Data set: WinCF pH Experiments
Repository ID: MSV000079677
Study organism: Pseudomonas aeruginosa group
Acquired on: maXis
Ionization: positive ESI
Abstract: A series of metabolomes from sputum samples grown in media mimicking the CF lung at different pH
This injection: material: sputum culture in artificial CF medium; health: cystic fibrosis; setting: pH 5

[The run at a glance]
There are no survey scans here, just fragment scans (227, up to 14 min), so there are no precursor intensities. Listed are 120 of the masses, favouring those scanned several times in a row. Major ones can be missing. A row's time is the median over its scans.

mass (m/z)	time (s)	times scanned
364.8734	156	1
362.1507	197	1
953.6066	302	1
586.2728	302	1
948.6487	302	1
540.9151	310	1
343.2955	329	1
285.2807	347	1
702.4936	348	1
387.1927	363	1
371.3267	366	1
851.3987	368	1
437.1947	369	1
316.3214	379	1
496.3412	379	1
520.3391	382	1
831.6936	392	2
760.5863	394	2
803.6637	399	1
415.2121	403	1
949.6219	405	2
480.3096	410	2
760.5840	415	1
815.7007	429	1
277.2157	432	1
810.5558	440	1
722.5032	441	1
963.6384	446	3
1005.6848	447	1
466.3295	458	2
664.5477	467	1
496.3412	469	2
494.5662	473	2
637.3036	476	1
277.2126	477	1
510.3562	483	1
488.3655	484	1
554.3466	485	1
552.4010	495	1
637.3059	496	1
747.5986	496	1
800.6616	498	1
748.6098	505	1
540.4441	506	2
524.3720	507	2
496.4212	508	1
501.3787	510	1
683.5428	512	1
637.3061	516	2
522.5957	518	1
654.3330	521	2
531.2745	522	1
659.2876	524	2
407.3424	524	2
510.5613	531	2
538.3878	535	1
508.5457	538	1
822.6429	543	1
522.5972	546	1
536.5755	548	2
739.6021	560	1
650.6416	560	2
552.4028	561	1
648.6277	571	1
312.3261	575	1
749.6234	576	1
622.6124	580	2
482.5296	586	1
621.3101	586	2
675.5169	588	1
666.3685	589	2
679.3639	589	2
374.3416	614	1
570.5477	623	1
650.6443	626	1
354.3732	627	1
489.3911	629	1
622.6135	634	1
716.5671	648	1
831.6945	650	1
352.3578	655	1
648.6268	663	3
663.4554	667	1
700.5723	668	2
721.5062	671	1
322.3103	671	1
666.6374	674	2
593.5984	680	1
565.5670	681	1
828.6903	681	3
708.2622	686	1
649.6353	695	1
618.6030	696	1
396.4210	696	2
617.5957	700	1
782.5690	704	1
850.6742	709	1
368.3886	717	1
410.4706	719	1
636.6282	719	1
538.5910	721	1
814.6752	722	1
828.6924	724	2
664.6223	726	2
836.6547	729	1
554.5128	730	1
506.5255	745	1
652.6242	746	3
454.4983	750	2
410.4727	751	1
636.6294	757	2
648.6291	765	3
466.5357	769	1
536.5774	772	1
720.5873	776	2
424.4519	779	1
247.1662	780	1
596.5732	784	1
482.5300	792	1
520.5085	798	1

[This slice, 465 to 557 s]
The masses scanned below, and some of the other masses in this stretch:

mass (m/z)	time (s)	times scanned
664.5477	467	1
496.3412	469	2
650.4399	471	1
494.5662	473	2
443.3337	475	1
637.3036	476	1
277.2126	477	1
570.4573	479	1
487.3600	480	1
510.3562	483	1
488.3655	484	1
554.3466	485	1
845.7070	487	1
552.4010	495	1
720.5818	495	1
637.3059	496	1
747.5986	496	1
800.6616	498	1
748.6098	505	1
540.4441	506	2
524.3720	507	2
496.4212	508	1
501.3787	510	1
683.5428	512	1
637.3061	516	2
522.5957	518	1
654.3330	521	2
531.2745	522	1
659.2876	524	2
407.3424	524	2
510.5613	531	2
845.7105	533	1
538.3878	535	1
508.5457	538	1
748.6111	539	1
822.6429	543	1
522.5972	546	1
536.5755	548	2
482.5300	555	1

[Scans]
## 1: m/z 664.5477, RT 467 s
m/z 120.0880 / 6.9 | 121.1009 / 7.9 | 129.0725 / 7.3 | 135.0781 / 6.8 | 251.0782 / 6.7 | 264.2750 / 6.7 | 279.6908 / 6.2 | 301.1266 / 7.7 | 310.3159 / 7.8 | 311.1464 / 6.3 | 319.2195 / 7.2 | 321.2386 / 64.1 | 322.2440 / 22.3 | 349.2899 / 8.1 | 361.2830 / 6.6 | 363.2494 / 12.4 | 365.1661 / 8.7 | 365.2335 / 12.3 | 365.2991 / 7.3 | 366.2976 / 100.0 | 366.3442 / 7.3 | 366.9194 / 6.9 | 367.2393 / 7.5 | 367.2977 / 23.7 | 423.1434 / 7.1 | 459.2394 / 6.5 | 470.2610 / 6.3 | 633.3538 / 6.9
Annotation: Tentative composition C40H74NO6+. A better scan would help confirm this.

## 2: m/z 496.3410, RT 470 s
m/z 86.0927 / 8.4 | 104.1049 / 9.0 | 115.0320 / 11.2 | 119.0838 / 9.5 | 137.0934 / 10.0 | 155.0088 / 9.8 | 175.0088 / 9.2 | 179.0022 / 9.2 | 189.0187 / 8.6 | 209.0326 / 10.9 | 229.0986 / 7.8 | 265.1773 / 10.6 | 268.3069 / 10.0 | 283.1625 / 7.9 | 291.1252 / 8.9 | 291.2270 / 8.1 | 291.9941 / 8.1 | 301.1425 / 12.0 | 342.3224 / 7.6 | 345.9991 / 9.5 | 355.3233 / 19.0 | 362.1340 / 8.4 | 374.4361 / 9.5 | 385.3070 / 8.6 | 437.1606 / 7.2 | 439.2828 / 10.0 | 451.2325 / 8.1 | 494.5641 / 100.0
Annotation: Tentative composition C24H51NO7P+. A better scan would help confirm this.

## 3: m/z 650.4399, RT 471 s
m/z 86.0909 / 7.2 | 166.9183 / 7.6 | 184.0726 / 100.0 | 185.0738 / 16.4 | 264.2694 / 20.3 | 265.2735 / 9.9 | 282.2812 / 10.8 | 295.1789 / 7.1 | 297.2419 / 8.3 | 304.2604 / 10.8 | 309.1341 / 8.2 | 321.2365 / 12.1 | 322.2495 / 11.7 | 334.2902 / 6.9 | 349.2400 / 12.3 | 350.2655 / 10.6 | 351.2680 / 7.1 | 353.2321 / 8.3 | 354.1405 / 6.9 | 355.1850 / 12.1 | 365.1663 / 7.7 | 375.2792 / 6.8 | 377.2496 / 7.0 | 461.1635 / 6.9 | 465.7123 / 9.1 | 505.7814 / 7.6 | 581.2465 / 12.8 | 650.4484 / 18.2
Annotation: Probably PC 25:1;O, C33H64NO9P, as [M+H]+. Estimated probability 0.75.
Annotated peaks:
  m/z 353.2321 C20H33O5+
  m/z 351.2680 C25H35O+
  m/z 349.2400 C24H31NO+•
  m/z 322.2495 C16H37NO3P+
  m/z 309.1341 C16H21O6+
  m/z 297.2419 C18H33O3+
  m/z 264.2694 C18H34N+

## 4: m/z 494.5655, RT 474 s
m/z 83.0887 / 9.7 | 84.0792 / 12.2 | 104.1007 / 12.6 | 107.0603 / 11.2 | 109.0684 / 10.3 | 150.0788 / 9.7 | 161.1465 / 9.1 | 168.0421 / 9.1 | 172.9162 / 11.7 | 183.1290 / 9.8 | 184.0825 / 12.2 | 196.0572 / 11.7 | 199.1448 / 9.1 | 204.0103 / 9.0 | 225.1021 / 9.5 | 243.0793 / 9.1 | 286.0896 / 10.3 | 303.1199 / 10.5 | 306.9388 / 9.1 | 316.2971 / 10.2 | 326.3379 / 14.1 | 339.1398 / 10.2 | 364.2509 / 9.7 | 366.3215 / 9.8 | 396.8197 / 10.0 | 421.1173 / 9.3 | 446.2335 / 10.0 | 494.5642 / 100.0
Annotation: Tentative composition C34H72N+. A better scan would help confirm this. Some main peaks are unassigned, so the spectrum may be mixed.

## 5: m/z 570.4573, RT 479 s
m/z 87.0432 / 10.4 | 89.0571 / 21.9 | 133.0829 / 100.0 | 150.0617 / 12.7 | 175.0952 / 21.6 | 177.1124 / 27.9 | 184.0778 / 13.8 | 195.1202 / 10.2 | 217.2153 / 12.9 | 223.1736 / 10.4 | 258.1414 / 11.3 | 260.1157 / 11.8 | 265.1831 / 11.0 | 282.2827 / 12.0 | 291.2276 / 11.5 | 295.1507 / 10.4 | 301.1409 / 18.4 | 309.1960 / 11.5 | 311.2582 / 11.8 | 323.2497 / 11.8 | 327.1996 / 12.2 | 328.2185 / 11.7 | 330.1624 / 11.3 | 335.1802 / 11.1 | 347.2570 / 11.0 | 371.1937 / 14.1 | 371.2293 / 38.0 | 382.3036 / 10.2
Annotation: Tentative composition C29H64NO9+. Some main peaks are unassigned, so the spectrum may be mixed.

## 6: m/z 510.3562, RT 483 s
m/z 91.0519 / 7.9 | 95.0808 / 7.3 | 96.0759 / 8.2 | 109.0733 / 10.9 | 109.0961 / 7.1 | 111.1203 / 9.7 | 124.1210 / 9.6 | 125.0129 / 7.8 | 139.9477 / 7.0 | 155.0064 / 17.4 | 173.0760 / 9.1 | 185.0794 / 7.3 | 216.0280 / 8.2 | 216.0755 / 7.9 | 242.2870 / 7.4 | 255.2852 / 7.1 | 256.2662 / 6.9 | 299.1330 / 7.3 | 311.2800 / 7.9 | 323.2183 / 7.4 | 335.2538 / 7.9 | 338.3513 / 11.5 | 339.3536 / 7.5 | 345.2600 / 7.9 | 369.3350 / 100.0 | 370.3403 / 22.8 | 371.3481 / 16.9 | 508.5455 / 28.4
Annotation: Ion formula C25H53NO7P+; adduct and structure open.

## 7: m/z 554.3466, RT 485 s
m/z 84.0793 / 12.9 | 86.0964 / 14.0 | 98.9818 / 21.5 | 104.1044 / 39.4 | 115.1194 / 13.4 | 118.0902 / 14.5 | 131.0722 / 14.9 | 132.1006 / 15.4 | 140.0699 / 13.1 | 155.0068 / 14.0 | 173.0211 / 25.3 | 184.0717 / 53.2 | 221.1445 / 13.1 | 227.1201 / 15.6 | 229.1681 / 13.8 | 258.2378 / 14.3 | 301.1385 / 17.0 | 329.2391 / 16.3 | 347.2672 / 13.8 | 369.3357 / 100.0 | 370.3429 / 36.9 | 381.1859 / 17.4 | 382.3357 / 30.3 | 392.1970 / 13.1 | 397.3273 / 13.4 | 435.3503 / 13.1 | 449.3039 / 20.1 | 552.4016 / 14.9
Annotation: Tentative composition C26H53NO9P+. Estimated probability 0.83.
Annotated peaks:
  m/z 449.3039 C23H46O6P+ (C3H7NO3 lost)
  m/z 369.3357 C23H45O3+ (C3H8NO6P lost)
  m/z 173.0211 C3H10O6P+
  m/z 140.0699 C7H10NO2+
  m/z 131.0722 C9H9N+•
  m/z 86.0964 C5H12N+

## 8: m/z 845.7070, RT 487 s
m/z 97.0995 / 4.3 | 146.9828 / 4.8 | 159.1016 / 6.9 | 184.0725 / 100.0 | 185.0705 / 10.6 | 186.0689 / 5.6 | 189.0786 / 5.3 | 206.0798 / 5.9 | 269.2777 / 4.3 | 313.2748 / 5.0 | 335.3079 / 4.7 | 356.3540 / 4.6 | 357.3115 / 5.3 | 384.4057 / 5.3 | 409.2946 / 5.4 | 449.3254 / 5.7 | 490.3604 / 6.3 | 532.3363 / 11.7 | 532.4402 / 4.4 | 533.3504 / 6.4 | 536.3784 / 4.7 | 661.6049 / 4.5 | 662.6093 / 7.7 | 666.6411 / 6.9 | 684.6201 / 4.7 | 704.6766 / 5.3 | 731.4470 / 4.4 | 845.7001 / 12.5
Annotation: Tentative composition C48H98N2O7P+. A better scan would help confirm this. Estimated probability 0.72.
Annotated peaks:
  m/z 845.7001 C48H98N2O7P+ (precursor)
  m/z 666.6411 C42H84NO4+ (C6H14NO3P lost)
  m/z 662.6093 C42H80NO4+
  m/z 357.3115 C20H41N2O3+
  m/z 356.3540 C22H46NO2+
  m/z 206.0798 C11H12NO3+
  m/z 185.0705 C11H9N2O+
  m/z 159.1016 C8H15O3+

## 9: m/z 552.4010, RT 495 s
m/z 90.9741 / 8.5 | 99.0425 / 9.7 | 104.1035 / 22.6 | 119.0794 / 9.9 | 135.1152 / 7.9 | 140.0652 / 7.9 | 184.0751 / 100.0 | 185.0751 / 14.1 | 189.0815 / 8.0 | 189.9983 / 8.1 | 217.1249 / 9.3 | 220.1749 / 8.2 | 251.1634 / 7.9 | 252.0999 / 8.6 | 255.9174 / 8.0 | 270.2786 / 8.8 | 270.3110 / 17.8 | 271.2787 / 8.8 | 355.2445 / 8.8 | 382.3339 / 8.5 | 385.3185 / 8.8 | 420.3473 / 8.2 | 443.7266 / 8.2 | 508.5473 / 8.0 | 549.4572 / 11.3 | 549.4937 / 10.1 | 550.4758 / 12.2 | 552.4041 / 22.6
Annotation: A weak lead: LPC 20:0 or its isomer PC O-20:0, C28H58NO7P, [M+H]+. Estimated probability 0.58.
Annotated peaks:
  m/z 552.4041 C28H59NO7P+ (precursor)
  m/z 420.3473 C26H46NO3+
  m/z 270.2786 C17H36NO+
  m/z 251.1634 C15H23O3+

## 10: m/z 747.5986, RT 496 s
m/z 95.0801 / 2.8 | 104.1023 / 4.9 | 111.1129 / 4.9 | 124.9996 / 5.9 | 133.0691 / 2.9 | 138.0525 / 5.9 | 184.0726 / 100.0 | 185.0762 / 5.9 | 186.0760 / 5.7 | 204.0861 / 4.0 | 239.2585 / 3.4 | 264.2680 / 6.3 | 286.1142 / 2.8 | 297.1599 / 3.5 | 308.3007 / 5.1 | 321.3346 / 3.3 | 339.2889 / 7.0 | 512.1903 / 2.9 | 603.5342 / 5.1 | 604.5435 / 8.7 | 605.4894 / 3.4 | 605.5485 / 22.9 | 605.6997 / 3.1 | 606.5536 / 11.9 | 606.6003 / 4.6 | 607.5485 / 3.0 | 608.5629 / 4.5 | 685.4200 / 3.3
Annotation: C41H84N2O7P+; most likely C41H83N2O7P as [M+H]+. No structure assigned. Estimated probability 0.84.
Annotated peaks:
  m/z 608.5629 C38H74NO4+ (C3H10NO3P lost)
  m/z 604.5435 C35H75NO4P+ (C6H9NO3 lost)
  m/z 339.2889 C21H39O3+
  m/z 264.2680 C18H34N+
  m/z 124.9996 C2H6O4P+

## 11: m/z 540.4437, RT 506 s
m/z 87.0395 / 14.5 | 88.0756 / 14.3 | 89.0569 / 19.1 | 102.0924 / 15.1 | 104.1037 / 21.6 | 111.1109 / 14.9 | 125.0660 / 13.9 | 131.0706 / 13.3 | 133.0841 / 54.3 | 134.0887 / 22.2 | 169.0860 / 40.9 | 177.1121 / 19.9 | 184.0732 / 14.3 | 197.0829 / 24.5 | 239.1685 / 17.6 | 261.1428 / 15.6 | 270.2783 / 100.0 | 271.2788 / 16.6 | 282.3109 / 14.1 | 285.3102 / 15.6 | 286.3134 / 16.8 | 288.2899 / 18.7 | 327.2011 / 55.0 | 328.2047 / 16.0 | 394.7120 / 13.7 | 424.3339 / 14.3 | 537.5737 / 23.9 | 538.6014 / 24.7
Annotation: Tentative composition C28H62NO8+. A better scan would help confirm this. Some main peaks are unassigned, so the spectrum may be mixed.

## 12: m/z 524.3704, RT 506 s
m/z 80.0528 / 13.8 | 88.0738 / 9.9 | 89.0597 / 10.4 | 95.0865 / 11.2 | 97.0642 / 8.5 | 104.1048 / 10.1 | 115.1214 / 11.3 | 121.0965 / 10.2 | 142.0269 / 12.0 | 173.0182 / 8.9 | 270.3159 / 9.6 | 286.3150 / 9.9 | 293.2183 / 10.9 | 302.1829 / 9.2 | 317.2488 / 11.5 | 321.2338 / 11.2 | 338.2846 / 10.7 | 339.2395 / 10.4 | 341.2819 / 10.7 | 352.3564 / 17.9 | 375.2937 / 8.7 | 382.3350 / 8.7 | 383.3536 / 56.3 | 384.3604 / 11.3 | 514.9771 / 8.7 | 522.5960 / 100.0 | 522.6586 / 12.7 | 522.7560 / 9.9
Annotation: Tentative composition C26H55NO7P+.

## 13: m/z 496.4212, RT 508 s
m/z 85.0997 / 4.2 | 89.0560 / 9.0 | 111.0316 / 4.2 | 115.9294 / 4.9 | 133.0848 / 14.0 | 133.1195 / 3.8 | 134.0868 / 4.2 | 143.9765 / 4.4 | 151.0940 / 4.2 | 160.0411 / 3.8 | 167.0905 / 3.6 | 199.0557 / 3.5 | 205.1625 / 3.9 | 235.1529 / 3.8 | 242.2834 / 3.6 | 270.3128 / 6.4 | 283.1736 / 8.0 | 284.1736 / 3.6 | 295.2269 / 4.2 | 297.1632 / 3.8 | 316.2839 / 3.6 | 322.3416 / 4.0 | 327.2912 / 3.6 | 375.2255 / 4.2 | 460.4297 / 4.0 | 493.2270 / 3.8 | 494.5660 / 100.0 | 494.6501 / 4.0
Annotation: Tentative composition C26H58NO7+. Some main peaks are unassigned, so the spectrum may be mixed.

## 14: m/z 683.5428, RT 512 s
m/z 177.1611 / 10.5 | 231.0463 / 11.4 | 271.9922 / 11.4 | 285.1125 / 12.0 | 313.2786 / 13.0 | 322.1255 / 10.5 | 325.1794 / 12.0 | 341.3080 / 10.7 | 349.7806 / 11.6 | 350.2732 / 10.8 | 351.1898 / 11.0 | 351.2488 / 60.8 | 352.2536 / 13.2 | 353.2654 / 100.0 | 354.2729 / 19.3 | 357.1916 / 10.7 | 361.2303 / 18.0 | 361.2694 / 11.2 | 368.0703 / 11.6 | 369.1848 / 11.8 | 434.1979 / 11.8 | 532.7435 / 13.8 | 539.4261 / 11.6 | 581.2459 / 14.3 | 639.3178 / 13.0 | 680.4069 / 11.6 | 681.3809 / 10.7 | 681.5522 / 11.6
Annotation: Tentative composition C38H76NaO8+. A better scan would help confirm this.

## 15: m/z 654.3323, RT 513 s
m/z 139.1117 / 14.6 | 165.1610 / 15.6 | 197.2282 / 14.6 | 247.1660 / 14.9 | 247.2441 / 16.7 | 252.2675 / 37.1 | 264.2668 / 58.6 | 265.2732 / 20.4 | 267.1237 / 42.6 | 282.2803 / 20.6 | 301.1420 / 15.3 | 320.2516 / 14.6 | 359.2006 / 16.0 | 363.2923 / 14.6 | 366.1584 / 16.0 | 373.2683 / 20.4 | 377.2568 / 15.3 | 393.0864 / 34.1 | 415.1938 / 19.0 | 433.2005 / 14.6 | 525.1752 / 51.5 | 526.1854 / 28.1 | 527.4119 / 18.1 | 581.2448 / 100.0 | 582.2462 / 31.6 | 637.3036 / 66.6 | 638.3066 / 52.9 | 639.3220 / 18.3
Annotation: Tentative composition C33H54NO8P2+. This spectrum alone may not be enough to confirm it. Estimated probability 0.58.
Annotated peaks:
  m/z 637.3036 C33H51O8P2+ (NH3 lost)
  m/z 581.2448 C29H43O8P2+ (C4H11N lost)
  m/z 526.1854 C25H36O8P2+•
  m/z 393.0864 C15H23O8P2+
  m/z 377.2568 C22H35NO4+•
  m/z 366.1584 C15H30NO5P2+
  m/z 359.2006 C25H27O2+
  m/z 282.2803 C18H36NO+
  m/z 267.1237 C14H19O5+
  m/z 264.2668 C18H34N+
  m/z 252.2675 C17H34N+
  m/z 139.1117 C9H15O+

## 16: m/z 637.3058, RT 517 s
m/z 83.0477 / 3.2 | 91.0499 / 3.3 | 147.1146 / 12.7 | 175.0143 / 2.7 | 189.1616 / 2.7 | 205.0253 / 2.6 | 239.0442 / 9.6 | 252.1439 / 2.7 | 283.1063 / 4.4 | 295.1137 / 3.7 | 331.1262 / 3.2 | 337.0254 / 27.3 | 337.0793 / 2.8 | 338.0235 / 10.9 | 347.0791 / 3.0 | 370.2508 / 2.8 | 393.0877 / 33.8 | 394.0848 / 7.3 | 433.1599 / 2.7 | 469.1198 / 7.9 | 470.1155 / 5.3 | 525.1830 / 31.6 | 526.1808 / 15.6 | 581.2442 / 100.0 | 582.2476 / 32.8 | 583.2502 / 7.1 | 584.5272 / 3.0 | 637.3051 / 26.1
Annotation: Tentative composition C33H51O8P2+. Estimated probability 0.58.
Annotated peaks:
  m/z 637.3051 C33H51O8P2+ (precursor)
  m/z 581.2442 C29H43O8P2+ (C4H8 lost)
  m/z 525.1830 C25H35O8P2+ (C8H16 lost)
  m/z 469.1198 C21H27O8P2+ (C12H24 lost)
  m/z 393.0877 C15H23O8P2+
  m/z 338.0235 C18H12O3P2+•
  m/z 239.0442 C4H17O7P2+
Chance of each structure for C33H50O8P2 [M+H]+:
  0.47 CC(C)(C)c1ccc(OP2(=O)OCC3(CO2)COP(=O)(Oc2ccc(C(C)(C)C)cc2C(C)(C)C)OC3)c(C(C)(C)C)c1
  0.53 something else

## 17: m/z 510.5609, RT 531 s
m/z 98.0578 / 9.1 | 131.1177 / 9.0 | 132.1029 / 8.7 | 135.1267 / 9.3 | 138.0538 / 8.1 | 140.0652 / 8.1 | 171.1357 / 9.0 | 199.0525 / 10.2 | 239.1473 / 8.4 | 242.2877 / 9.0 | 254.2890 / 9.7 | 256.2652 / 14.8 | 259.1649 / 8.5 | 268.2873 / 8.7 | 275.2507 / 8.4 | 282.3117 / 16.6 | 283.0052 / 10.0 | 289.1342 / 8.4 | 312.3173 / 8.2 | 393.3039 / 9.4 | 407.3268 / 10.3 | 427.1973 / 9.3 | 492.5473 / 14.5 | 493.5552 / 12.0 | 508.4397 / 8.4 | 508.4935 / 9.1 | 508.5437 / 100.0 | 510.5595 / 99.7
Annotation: Tentative composition C34H72NO+.

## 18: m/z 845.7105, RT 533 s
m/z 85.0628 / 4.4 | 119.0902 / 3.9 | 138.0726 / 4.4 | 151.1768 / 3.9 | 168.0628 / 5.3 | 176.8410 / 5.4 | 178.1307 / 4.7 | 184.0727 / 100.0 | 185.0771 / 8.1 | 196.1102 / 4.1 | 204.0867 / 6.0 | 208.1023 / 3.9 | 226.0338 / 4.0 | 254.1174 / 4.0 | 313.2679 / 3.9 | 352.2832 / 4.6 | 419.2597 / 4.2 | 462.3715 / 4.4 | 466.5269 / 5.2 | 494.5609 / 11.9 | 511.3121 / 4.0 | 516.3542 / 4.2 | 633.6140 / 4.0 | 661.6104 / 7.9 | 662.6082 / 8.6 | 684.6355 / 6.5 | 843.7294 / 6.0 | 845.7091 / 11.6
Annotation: A weak lead: PC O-40:2, C48H94NO7P, [M+NH4]+. Estimated probability 0.58.
Annotated peaks:
  m/z 845.7091 C48H98N2O7P+ (precursor)
  m/z 662.6082 C42H80NO4+
  m/z 633.6140 C42H81O3+
  m/z 352.2832 C21H38NO3+
  m/z 254.1174 C16H16NO2+
  m/z 196.1102 C7H19NO3P+

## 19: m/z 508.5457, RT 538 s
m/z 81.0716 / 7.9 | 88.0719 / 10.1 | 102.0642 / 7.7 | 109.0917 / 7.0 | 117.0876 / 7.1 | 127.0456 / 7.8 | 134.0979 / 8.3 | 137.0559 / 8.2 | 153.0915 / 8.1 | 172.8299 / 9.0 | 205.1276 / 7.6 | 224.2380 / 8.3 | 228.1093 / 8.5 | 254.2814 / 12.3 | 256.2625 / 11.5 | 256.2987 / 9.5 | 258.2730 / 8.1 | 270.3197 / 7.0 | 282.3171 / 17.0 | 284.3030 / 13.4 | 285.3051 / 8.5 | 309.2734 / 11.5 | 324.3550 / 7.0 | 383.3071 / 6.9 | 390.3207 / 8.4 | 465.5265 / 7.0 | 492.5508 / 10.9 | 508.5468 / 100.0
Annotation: Tentative composition C34H70NO+.

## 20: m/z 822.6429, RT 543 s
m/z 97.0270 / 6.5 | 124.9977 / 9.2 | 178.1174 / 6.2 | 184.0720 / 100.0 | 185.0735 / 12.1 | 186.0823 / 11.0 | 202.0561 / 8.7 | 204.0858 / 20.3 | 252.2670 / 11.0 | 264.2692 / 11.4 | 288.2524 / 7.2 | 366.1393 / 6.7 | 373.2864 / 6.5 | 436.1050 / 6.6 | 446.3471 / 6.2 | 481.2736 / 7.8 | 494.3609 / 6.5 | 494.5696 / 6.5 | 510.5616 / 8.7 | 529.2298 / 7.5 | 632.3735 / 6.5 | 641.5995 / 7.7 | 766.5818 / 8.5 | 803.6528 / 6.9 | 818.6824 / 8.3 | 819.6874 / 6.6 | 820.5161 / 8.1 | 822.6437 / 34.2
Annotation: Probably PC O-40:5, C48H88NO7P, as [M+H]+. A better scan would help confirm this. Estimated probability 0.79.
Annotated peaks:
  m/z 822.6437 C48H89NO7P+ (precursor)
  m/z 510.5616 C34H72NO+
  m/z 494.3609 C25H53NO6P+
  m/z 481.2736 C26H42O6P+
  m/z 288.2524 C16H34NO3+
  m/z 264.2692 C18H34N+
  m/z 252.2670 C17H34N+

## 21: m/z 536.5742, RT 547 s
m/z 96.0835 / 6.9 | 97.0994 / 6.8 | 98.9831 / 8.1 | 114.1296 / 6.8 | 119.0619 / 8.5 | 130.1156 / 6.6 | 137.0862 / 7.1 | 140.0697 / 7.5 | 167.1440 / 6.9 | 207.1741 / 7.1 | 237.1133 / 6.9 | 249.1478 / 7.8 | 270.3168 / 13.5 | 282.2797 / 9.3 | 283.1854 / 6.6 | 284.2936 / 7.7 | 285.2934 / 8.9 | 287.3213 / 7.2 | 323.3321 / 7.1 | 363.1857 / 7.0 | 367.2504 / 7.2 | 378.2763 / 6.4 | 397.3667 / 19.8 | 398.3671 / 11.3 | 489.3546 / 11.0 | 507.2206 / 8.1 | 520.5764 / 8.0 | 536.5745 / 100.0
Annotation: Tentative composition C36H74NO+. A better scan would help confirm this.

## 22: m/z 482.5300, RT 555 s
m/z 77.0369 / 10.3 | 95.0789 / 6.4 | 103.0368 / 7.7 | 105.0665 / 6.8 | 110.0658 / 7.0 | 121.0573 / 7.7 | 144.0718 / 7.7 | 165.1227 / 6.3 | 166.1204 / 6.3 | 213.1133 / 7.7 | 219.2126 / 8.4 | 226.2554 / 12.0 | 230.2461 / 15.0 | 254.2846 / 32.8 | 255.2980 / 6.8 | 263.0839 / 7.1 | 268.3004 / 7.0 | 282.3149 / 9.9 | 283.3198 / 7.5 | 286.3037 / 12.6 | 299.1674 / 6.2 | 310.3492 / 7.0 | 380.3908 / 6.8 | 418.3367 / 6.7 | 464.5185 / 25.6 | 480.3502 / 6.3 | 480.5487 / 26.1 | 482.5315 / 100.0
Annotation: Ion formula C32H68NO+; adduct and structure open. A better scan would help confirm this.

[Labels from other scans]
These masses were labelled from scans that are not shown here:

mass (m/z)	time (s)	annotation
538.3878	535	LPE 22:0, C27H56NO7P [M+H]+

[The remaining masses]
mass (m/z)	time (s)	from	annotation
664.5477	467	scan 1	tentatively C40H74NO6+
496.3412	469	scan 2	tentatively C24H51NO7P+
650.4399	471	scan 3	likely PC 25:1;O, C33H64NO9P [M+H]+
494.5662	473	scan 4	tentatively C34H72N+ (the spectrum may be mixed)
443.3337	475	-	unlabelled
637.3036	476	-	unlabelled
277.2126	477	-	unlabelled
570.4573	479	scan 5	tentatively C29H64NO9+ (the spectrum may be mixed)
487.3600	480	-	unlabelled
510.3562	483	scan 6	probably C25H53NO7P+
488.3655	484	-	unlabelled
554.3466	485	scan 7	tentatively C26H53NO9P+
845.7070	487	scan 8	tentatively C48H98N2O7P+
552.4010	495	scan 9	tentatively LPC 20:0 or its isomer PC O-20:0, C28H58NO7P [M+H]+
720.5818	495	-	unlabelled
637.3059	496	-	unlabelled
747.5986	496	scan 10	probably C41H83N2O7P [M+H]+
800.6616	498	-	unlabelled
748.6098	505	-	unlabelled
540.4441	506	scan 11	tentatively C28H62NO8+ (the spectrum may be mixed)
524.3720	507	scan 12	tentatively C26H55NO7P+
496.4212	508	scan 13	tentatively C26H58NO7+ (the spectrum may be mixed)
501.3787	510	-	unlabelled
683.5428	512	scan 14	tentatively C38H76NaO8+
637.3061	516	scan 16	tentatively C33H51O8P2+
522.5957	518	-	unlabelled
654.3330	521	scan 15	tentatively C33H54NO8P2+
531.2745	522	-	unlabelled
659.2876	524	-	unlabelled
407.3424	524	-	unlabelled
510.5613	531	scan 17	tentatively C34H72NO+
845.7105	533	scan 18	tentatively PC O-40:2, C48H94NO7P [M+NH4]+
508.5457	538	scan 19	tentatively C34H70NO+
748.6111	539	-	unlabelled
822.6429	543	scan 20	likely PC O-40:5, C48H88NO7P [M+H]+
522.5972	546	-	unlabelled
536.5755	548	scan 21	tentatively C36H74NO+
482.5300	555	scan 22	probably C32H68NO+